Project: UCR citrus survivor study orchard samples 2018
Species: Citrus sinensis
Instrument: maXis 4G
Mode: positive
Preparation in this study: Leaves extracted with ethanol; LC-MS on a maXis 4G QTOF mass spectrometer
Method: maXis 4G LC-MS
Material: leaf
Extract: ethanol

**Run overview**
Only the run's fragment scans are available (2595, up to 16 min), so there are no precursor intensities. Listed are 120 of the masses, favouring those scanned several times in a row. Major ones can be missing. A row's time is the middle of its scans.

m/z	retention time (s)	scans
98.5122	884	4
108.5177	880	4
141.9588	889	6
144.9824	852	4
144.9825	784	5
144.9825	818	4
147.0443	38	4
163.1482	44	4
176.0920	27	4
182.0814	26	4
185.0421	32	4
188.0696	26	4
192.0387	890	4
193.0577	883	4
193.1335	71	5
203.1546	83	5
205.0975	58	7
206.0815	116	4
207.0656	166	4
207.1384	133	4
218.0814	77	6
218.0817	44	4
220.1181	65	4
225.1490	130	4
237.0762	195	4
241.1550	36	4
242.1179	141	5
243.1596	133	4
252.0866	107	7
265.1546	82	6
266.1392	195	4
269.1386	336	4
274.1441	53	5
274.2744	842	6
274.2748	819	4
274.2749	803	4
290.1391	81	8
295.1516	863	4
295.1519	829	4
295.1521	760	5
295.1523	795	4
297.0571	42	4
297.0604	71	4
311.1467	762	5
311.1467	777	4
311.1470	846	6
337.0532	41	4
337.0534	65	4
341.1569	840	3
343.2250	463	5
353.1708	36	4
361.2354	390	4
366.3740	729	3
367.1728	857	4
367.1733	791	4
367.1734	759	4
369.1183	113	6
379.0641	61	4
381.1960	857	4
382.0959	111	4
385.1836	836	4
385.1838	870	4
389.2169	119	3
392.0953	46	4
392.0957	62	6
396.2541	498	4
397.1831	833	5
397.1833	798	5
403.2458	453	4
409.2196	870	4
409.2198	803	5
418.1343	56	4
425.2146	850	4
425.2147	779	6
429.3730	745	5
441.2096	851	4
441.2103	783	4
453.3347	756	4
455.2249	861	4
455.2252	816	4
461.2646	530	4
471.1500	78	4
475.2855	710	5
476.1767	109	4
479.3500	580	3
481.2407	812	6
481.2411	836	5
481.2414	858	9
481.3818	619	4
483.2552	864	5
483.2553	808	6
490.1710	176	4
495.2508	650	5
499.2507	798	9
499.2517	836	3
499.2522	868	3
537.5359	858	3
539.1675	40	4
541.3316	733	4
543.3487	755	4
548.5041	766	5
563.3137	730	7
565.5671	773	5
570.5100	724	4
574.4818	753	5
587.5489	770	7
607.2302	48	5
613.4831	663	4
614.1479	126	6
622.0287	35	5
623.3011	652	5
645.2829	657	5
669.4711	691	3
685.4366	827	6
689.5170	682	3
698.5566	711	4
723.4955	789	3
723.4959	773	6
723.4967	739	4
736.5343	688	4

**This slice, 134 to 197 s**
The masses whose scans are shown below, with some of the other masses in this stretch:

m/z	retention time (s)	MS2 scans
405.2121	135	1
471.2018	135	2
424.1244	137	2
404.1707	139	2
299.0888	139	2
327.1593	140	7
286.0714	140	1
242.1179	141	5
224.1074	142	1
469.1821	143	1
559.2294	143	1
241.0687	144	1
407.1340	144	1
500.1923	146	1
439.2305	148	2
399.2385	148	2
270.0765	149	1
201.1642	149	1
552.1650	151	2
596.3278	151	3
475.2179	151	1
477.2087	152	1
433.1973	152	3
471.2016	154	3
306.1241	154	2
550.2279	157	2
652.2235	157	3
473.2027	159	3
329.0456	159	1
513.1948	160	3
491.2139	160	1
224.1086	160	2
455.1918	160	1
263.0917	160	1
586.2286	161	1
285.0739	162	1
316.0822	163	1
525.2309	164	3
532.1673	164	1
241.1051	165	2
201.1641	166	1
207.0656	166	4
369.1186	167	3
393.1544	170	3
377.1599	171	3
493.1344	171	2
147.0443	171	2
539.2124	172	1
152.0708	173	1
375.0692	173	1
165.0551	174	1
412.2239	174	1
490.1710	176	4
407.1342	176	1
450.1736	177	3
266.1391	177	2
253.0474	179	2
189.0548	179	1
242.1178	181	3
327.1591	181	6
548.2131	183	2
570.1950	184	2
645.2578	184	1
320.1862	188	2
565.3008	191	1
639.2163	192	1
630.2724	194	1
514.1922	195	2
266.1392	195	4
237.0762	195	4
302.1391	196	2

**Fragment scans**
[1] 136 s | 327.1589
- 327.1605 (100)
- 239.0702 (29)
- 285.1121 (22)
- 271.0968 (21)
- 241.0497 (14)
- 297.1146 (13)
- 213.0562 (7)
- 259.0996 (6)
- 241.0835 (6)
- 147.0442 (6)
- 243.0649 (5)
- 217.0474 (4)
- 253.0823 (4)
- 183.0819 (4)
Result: Likely formula C20H22O4 ([M+H]+, ion C20H23O4+). A better scan would help confirm this.
Possible structures for C20H22O4 [M+H]+ (probability): 22% Dentatin, C=CC(C)(C)c1c2c(c(OC)c3ccc(=O)oc13)C=CC(C)(C)O2; 13% Dehydrodieugenol, C=CCc1cc(OC)c(O)c(-c2cc(CC=C)cc(OC)c2O)c1; 10% C=CCc1cc(OC)c(O)c(-c2cc(CC=C)c(O)c(OC)c2)c1; 55% something else
Assigned peaks: m/z 327.1605 precursor; m/z 285.1121 C17H17O4+ loss of C3H6; m/z 271.0968 C16H15O4+ loss of C4H8; m/z 243.0649 C14H11O4+ loss of C6H12; m/z 241.0497 C14H9O4+ loss of C6H14; m/z 239.0702 C15H11O3+ loss of C5H12O; m/z 147.0442 C9H7O2+

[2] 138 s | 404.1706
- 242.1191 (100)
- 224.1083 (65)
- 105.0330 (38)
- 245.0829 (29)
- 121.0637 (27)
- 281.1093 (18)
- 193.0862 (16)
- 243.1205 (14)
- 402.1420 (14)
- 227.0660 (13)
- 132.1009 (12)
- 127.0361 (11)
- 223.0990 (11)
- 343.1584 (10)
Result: Likely formula C21H25NO7 ([M+H]+, ion C21H26NO7+).

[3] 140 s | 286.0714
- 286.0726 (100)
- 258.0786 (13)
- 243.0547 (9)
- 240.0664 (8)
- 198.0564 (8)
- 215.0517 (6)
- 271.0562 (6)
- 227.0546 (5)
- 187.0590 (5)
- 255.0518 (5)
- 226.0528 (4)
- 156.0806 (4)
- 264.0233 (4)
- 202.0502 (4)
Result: Best ion formula, uncertain: C15H12NO5+.

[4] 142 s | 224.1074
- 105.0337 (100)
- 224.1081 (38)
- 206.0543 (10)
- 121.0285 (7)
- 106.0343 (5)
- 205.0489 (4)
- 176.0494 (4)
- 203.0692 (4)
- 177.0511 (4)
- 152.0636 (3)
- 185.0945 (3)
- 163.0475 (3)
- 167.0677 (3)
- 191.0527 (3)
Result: Best ion formula, uncertain: C15H14NO+. May be an in-source fragment.
Assigned peaks: m/z 224.1081 precursor; m/z 105.0337 C7H5O+

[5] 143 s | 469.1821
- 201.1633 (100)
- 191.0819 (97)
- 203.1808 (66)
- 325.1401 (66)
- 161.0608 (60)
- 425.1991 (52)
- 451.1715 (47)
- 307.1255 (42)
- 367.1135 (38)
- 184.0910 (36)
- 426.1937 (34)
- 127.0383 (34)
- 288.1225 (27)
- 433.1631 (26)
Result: Mass differences fit H2O to 451.1715.

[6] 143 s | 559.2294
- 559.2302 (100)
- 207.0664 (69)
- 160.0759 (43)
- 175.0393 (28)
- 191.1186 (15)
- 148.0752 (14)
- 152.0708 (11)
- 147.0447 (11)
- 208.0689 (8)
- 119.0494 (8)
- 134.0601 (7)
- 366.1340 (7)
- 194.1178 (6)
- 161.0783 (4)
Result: Likely formula C28H34N2O10 ([M+H]+, ion C28H35N2O10+).
Possible structures for C28H34N2O10 [M+H]+ (probability): 16% CNCCc1c[nH]c2ccc(OC3OC(COC(=O)C=Cc4cc(OC)c(O)c(OC)c4)C(O)C(O)C3O)cc12 (in silico); 84% something else
Assigned peaks: m/z 559.2302 precursor; m/z 366.1340 C21H20NO5+; m/z 207.0664 C11H11O4+; m/z 194.1178 C11H16NO2+; m/z 191.1186 C11H15N2O+; m/z 175.0393 C10H7O3+; m/z 160.0759 C10H10NO+; m/z 152.0708 C8H10NO2+; m/z 148.0752 C9H10NO+; m/z 147.0447 C9H7O2+; m/z 134.0601 C8H8NO+; m/z 119.0494 C8H7O+

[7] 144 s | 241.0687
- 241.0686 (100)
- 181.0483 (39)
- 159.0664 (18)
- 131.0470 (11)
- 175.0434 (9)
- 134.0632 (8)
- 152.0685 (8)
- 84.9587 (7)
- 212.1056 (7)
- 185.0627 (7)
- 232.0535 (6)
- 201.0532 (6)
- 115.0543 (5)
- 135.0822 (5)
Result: Tentatively triacetin, CC(=O)OCC(COC(C)=O)OC(C)=O (C9H14O6, [M+Na]+).

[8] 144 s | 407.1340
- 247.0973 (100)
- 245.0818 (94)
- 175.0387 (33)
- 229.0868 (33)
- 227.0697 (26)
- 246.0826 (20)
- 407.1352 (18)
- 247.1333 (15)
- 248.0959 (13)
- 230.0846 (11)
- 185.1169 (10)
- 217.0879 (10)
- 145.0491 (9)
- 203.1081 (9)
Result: Ion formula C20H23O9+; adduct and structure open.
Assigned peaks: m/z 407.1352 precursor; m/z 247.1333 C15H19O3+; m/z 247.0973 C14H15O4+; m/z 245.0818 C14H13O4+; m/z 229.0868 C14H13O3+; m/z 227.0697 C14H11O3+; m/z 185.1169 C10H17O3+; m/z 175.0387 C10H7O3+; m/z 145.0491 C6H9O4+

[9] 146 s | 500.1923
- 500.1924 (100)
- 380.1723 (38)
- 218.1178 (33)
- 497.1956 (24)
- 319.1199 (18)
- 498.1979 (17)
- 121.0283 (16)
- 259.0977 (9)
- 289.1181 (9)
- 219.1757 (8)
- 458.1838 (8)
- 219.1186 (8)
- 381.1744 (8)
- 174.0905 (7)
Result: Unknown.

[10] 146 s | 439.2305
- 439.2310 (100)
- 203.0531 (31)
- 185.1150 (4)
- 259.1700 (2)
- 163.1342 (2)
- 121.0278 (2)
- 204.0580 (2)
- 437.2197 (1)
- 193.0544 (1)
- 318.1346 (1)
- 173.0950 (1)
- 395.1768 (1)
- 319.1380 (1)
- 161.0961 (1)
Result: Best ion formula, uncertain: C21H36NaO8+. A better scan would help confirm this.
Assigned peaks: m/z 439.2310 precursor; m/z 203.0531 C6H12NaO6+; m/z 185.1150 C8H18NaO3+; m/z 121.0278 C7H5O2+

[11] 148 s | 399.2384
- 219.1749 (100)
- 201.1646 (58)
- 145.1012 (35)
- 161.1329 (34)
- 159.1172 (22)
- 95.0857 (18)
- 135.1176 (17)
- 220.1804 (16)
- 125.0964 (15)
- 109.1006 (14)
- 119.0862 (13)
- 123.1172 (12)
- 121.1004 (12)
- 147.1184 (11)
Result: Likely formula C21H34O7 ([M+H]+, ion C21H35O7+).
Assigned peaks: m/z 219.1749 C15H23O+; m/z 201.1646 C15H21+; m/z 161.1329 C12H17+; m/z 159.1172 C12H15+; m/z 145.1012 C11H13+; m/z 135.1176 C10H15+; m/z 125.0964 C8H13O+; m/z 123.1172 C9H15+; m/z 121.1004 C9H13+; m/z 119.0862 C9H11+; m/z 109.1006 C8H13+; m/z 95.0857 C7H11+

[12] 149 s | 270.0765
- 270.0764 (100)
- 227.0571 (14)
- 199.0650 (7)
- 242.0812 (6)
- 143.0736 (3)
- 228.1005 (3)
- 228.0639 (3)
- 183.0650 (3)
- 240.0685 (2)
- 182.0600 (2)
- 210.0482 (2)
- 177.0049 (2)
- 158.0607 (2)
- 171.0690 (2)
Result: Best ion formula, uncertain: C15H12NO4+. A better scan would help confirm this.
Assigned peaks: m/z 270.0764 precursor; m/z 242.0812 C14H12NO3+ loss of CO; m/z 227.0571 C13H9NO3+•; m/z 182.0600 C12H8NO+ loss of C3H4O3; m/z 171.0690 C11H9NO+•; m/z 158.0607 C10H8NO+; m/z 143.0736 C10H9N+•

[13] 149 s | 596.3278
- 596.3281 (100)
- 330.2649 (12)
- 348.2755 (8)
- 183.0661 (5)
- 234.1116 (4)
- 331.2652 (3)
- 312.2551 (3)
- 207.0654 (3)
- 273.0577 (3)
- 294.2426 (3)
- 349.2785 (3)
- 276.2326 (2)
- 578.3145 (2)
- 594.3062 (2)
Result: Best ion formula, uncertain: C27H50NO13+. A better scan would help confirm this.
Assigned peaks: m/z 596.3281 precursor; m/z 348.2755 C18H38NO5+; m/z 330.2649 C18H36NO4+; m/z 294.2426 C18H32NO2+; m/z 276.2326 C18H30NO+; m/z 207.0654 C11H11O4+; m/z 183.0661 C9H11O4+

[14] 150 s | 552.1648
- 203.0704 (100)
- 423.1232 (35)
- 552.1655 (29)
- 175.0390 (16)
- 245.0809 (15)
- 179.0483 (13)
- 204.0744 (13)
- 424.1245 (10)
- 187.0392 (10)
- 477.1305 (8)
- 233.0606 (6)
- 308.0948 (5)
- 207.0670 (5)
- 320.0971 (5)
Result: Likely formula C24H29N3O10S ([M+H]+, ion C24H30N3O10S+). Class: Carboxylic acids and derivatives.
Possible structures for C24H29N3O10S [M+H]+ (probability): 16% CC1(C)Oc2ccc3ccc(=O)oc3c2C(SCC(NC(=O)CCC(N)C(=O)O)C(=O)NCC(=O)O)C1O (in silico); 84% something else
Assigned peaks: m/z 552.1655 precursor; m/z 423.1232 C19H23N2O7S+; m/z 320.0971 C12H18NO9+; m/z 233.0606 C16H9O2+; m/z 203.0704 C12H11O3+; m/z 179.0483 C5H11N2O3S+; m/z 175.0390 C10H7O3+

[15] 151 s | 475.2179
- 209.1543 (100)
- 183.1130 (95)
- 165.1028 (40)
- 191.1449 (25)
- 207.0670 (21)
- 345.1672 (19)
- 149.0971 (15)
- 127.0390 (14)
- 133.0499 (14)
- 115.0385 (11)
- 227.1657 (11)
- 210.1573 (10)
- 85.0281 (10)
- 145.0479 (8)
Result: Best ion formula, uncertain: C22H35O11+. A better scan would help confirm this.

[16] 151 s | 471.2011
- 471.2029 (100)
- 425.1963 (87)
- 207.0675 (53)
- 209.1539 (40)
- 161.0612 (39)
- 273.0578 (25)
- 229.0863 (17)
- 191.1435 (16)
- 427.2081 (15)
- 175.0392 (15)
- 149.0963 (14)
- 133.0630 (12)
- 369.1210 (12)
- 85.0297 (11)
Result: Ion formula C26H31O8+; adduct and structure open. A better scan would help confirm this.

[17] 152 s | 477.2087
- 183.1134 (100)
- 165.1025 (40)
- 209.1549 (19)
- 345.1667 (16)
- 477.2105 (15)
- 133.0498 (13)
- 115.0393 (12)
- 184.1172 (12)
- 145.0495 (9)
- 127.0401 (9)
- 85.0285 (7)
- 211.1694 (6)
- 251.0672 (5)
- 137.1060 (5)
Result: Mass differences fit C5H8O4 to 345.1667. Small ions: 165.1025 C9H13N2O+, 133.0498 C5H9O4+, 115.0393 C5H7O3+, 85.0285 C4H5O2+.

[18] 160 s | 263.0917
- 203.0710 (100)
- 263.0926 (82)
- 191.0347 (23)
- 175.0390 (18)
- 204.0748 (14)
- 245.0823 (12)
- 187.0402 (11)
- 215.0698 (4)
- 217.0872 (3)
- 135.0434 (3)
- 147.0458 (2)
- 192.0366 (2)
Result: Ion formula C14H15O5+; adduct and structure open. Class: Coumarins and derivatives.
Assigned peaks: m/z 263.0926 precursor; m/z 215.0698 C13H11O3+ loss of CH4O2; m/z 203.0710 C12H11O3+ loss of C2H4O2; m/z 191.0347 C10H7O4+ loss of C4H8O; m/z 187.0402 C11H7O3+ loss of C3H8O2; m/z 175.0390 C10H7O3+ loss of C4H8O2

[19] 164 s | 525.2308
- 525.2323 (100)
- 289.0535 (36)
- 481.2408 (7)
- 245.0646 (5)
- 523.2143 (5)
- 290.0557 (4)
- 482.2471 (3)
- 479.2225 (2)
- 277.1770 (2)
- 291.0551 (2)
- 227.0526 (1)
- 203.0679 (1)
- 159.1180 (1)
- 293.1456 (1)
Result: Likely formula C24H38O11 ([M+Na]+, ion C24H38NaO11+).
Assigned peaks: m/z 525.2323 precursor; m/z 481.2408 C23H38NaO9+ loss of CO2; m/z 289.0535 C9H14NaO9+; m/z 277.1770 C15H26NaO3+; m/z 227.0526 C8H12NaO6+; m/z 203.0679 C10H12NaO3+

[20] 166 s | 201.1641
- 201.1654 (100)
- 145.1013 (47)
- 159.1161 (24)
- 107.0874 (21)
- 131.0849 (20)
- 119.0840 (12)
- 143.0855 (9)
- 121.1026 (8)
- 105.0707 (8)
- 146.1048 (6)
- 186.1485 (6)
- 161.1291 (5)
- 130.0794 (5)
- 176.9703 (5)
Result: Ion formula C15H21+; adduct and structure open.
Assigned peaks: m/z 201.1654 precursor; m/z 159.1161 C12H15+ loss of C3H6; m/z 145.1013 C11H13+ loss of C4H8; m/z 143.0855 C11H11+ loss of C4H10; m/z 131.0849 C10H11+ loss of C5H10; m/z 105.0707 C8H9+ loss of C7H12

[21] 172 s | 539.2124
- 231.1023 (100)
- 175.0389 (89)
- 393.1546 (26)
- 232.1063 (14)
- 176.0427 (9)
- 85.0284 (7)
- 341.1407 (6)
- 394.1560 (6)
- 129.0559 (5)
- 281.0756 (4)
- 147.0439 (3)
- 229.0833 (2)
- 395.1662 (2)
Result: Likely formula C26H34O12 ([M+H]+, ion C26H35O12+). Class: Coumarins and derivatives.
Possible structures for C26H34O12 [M+H]+ (probability): 18% CC(C)=CCc1c(OC2OC(COC3OC(C)C(O)C(O)C3O)C(O)C(O)C2O)ccc2ccc(=O)oc12 (in silico); 82% something else
Assigned peaks: m/z 393.1546 C20H25O8+; m/z 231.1023 C14H15O3+; m/z 175.0389 C10H7O3+; m/z 85.0284 C4H5O2+

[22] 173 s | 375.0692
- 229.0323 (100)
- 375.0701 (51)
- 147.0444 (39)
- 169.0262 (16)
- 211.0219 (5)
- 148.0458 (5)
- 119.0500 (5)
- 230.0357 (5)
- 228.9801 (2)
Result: Likely formula C16H16O9 ([M+Na]+, ion C16H16NaO9+).
Possible structures for C16H16O9 [M+Na]+ (probability): 10% COC(=O)C(CC(=O)O)C(OC(=O)C=Cc1ccc(O)cc1)C(=O)O (in silico); 9% COC(=O)CC(C(=O)O)C(OC(=O)C=Cc1ccc(O)cc1)C(=O)O; 81% something else
Assigned peaks: m/z 375.0701 precursor; m/z 229.0323 C7H10NaO7+; m/z 211.0219 C7H8NaO6+; m/z 169.0262 C9H6NaO2+; m/z 147.0444 C9H7O2+; m/z 119.0500 C8H7O+

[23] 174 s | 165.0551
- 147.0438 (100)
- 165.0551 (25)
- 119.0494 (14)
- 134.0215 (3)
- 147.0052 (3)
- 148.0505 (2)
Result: Ion formula C9H9O3+; adduct and structure open. Class: Cinnamic acids and derivatives.
Assigned peaks: m/z 165.0551 precursor; m/z 147.0438 C9H7O2+ loss of H2O; m/z 119.0494 C8H7O+ loss of CH2O2

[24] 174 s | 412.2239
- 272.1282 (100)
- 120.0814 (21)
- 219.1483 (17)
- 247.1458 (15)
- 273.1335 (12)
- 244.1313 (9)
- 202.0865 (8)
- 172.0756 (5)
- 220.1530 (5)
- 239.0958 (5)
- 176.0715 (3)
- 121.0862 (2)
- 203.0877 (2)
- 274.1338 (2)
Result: Best ion formula, uncertain: C23H30N3O4+.
Assigned peaks: m/z 272.1282 C16H18NO3+; m/z 202.0865 C12H12NO2+; m/z 172.0756 C11H10NO+; m/z 120.0814 C8H10N+

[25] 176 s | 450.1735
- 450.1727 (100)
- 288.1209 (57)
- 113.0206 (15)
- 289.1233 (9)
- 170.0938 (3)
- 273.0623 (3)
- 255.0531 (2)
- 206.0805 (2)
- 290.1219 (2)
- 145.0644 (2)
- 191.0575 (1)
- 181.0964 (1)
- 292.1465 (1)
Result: Likely formula C20H29NO9 ([M+Na]+, ion C20H29NNaO9+).
Assigned peaks: m/z 450.1727 precursor; m/z 288.1209 C14H19NNaO4+; m/z 170.0938 C10H13NNa+; m/z 113.0206 C3H6NaO3+

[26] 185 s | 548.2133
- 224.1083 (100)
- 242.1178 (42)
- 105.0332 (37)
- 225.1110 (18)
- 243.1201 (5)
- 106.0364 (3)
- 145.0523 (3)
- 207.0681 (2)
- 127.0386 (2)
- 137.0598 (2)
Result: Best ion formula, uncertain: C27H34NO11+. This ion alone may not settle the call.
Assigned peaks: m/z 242.1178 C15H16NO2+; m/z 224.1083 C15H14NO+; m/z 105.0332 C7H5O+

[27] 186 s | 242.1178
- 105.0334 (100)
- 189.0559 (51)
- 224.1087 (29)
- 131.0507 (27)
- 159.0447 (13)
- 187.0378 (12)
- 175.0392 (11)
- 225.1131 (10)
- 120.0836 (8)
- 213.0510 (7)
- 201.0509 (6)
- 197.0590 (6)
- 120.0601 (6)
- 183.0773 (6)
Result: Ion formula C15H16NO2+; adduct and structure open. A better scan would help confirm this.

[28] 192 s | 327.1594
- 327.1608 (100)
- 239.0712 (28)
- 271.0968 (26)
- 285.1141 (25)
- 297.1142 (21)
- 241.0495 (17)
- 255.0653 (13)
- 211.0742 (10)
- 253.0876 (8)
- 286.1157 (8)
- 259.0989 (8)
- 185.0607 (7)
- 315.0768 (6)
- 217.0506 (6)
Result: Ion formula C20H23O4+; adduct and structure open. A better scan would help confirm this.

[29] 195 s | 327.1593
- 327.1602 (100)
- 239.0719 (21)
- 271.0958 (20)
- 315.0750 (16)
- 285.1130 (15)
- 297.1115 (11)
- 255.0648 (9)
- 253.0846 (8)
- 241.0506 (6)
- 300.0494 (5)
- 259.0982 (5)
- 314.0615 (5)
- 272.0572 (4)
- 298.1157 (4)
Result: Mass differences fit C3H6 to 285.1130, C4H8 to 271.0958.

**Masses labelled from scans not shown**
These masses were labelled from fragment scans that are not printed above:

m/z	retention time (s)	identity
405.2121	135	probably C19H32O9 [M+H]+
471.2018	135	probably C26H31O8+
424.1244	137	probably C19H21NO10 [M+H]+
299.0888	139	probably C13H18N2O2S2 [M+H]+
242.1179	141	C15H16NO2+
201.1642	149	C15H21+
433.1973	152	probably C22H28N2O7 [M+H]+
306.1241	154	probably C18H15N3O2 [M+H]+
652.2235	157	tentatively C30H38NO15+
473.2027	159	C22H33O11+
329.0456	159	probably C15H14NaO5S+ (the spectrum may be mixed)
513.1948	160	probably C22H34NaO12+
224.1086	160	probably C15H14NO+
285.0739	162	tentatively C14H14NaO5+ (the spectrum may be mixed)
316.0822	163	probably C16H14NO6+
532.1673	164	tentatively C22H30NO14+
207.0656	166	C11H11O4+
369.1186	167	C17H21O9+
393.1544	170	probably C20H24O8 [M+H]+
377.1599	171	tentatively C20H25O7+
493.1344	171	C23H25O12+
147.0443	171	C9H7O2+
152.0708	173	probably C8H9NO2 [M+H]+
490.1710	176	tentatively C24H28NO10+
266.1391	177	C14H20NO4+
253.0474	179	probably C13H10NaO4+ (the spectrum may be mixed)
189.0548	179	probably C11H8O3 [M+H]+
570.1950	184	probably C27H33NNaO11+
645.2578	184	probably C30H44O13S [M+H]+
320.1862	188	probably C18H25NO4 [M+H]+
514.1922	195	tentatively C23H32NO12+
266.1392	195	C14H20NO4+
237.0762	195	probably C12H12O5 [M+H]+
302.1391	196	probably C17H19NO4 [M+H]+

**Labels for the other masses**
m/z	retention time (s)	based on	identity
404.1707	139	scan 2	probably C21H25NO7 [M+H]+
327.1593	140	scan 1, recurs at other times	probably C20H22O4 [M+H]+ (perhaps background, or a peak's tail)
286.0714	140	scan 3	tentatively C15H12NO5+
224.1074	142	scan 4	tentatively C15H14NO+
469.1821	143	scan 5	unlabelled
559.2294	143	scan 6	probably C28H34N2O10 [M+H]+
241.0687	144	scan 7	tentatively triacetin, C9H14O6 [M+Na]+
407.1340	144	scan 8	C20H23O9+
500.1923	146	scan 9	unlabelled
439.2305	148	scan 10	tentatively C21H36NaO8+
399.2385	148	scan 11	probably C21H34O7 [M+H]+
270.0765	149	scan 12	tentatively C15H12NO4+
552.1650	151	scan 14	probably C24H29N3O10S [M+H]+
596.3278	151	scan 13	tentatively C27H50NO13+
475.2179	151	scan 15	tentatively C22H35O11+
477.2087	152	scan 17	unlabelled
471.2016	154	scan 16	probably C26H31O8+
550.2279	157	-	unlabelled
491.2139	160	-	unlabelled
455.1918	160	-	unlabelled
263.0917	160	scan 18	C14H15O5+
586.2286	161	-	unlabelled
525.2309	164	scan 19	probably C24H38O11 [M+Na]+
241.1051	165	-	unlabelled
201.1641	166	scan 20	C15H21+
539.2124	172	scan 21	probably C26H34O12 [M+H]+
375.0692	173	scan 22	probably C16H16O9 [M+Na]+
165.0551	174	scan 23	C9H9O3+
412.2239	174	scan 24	tentatively C23H30N3O4+
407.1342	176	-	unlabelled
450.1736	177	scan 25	probably C20H29NO9 [M+Na]+
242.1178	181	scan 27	probably C15H16NO2+
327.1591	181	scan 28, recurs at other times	probably C20H23O4+ (perhaps background, or a peak's tail)
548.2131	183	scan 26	tentatively C27H34NO11+
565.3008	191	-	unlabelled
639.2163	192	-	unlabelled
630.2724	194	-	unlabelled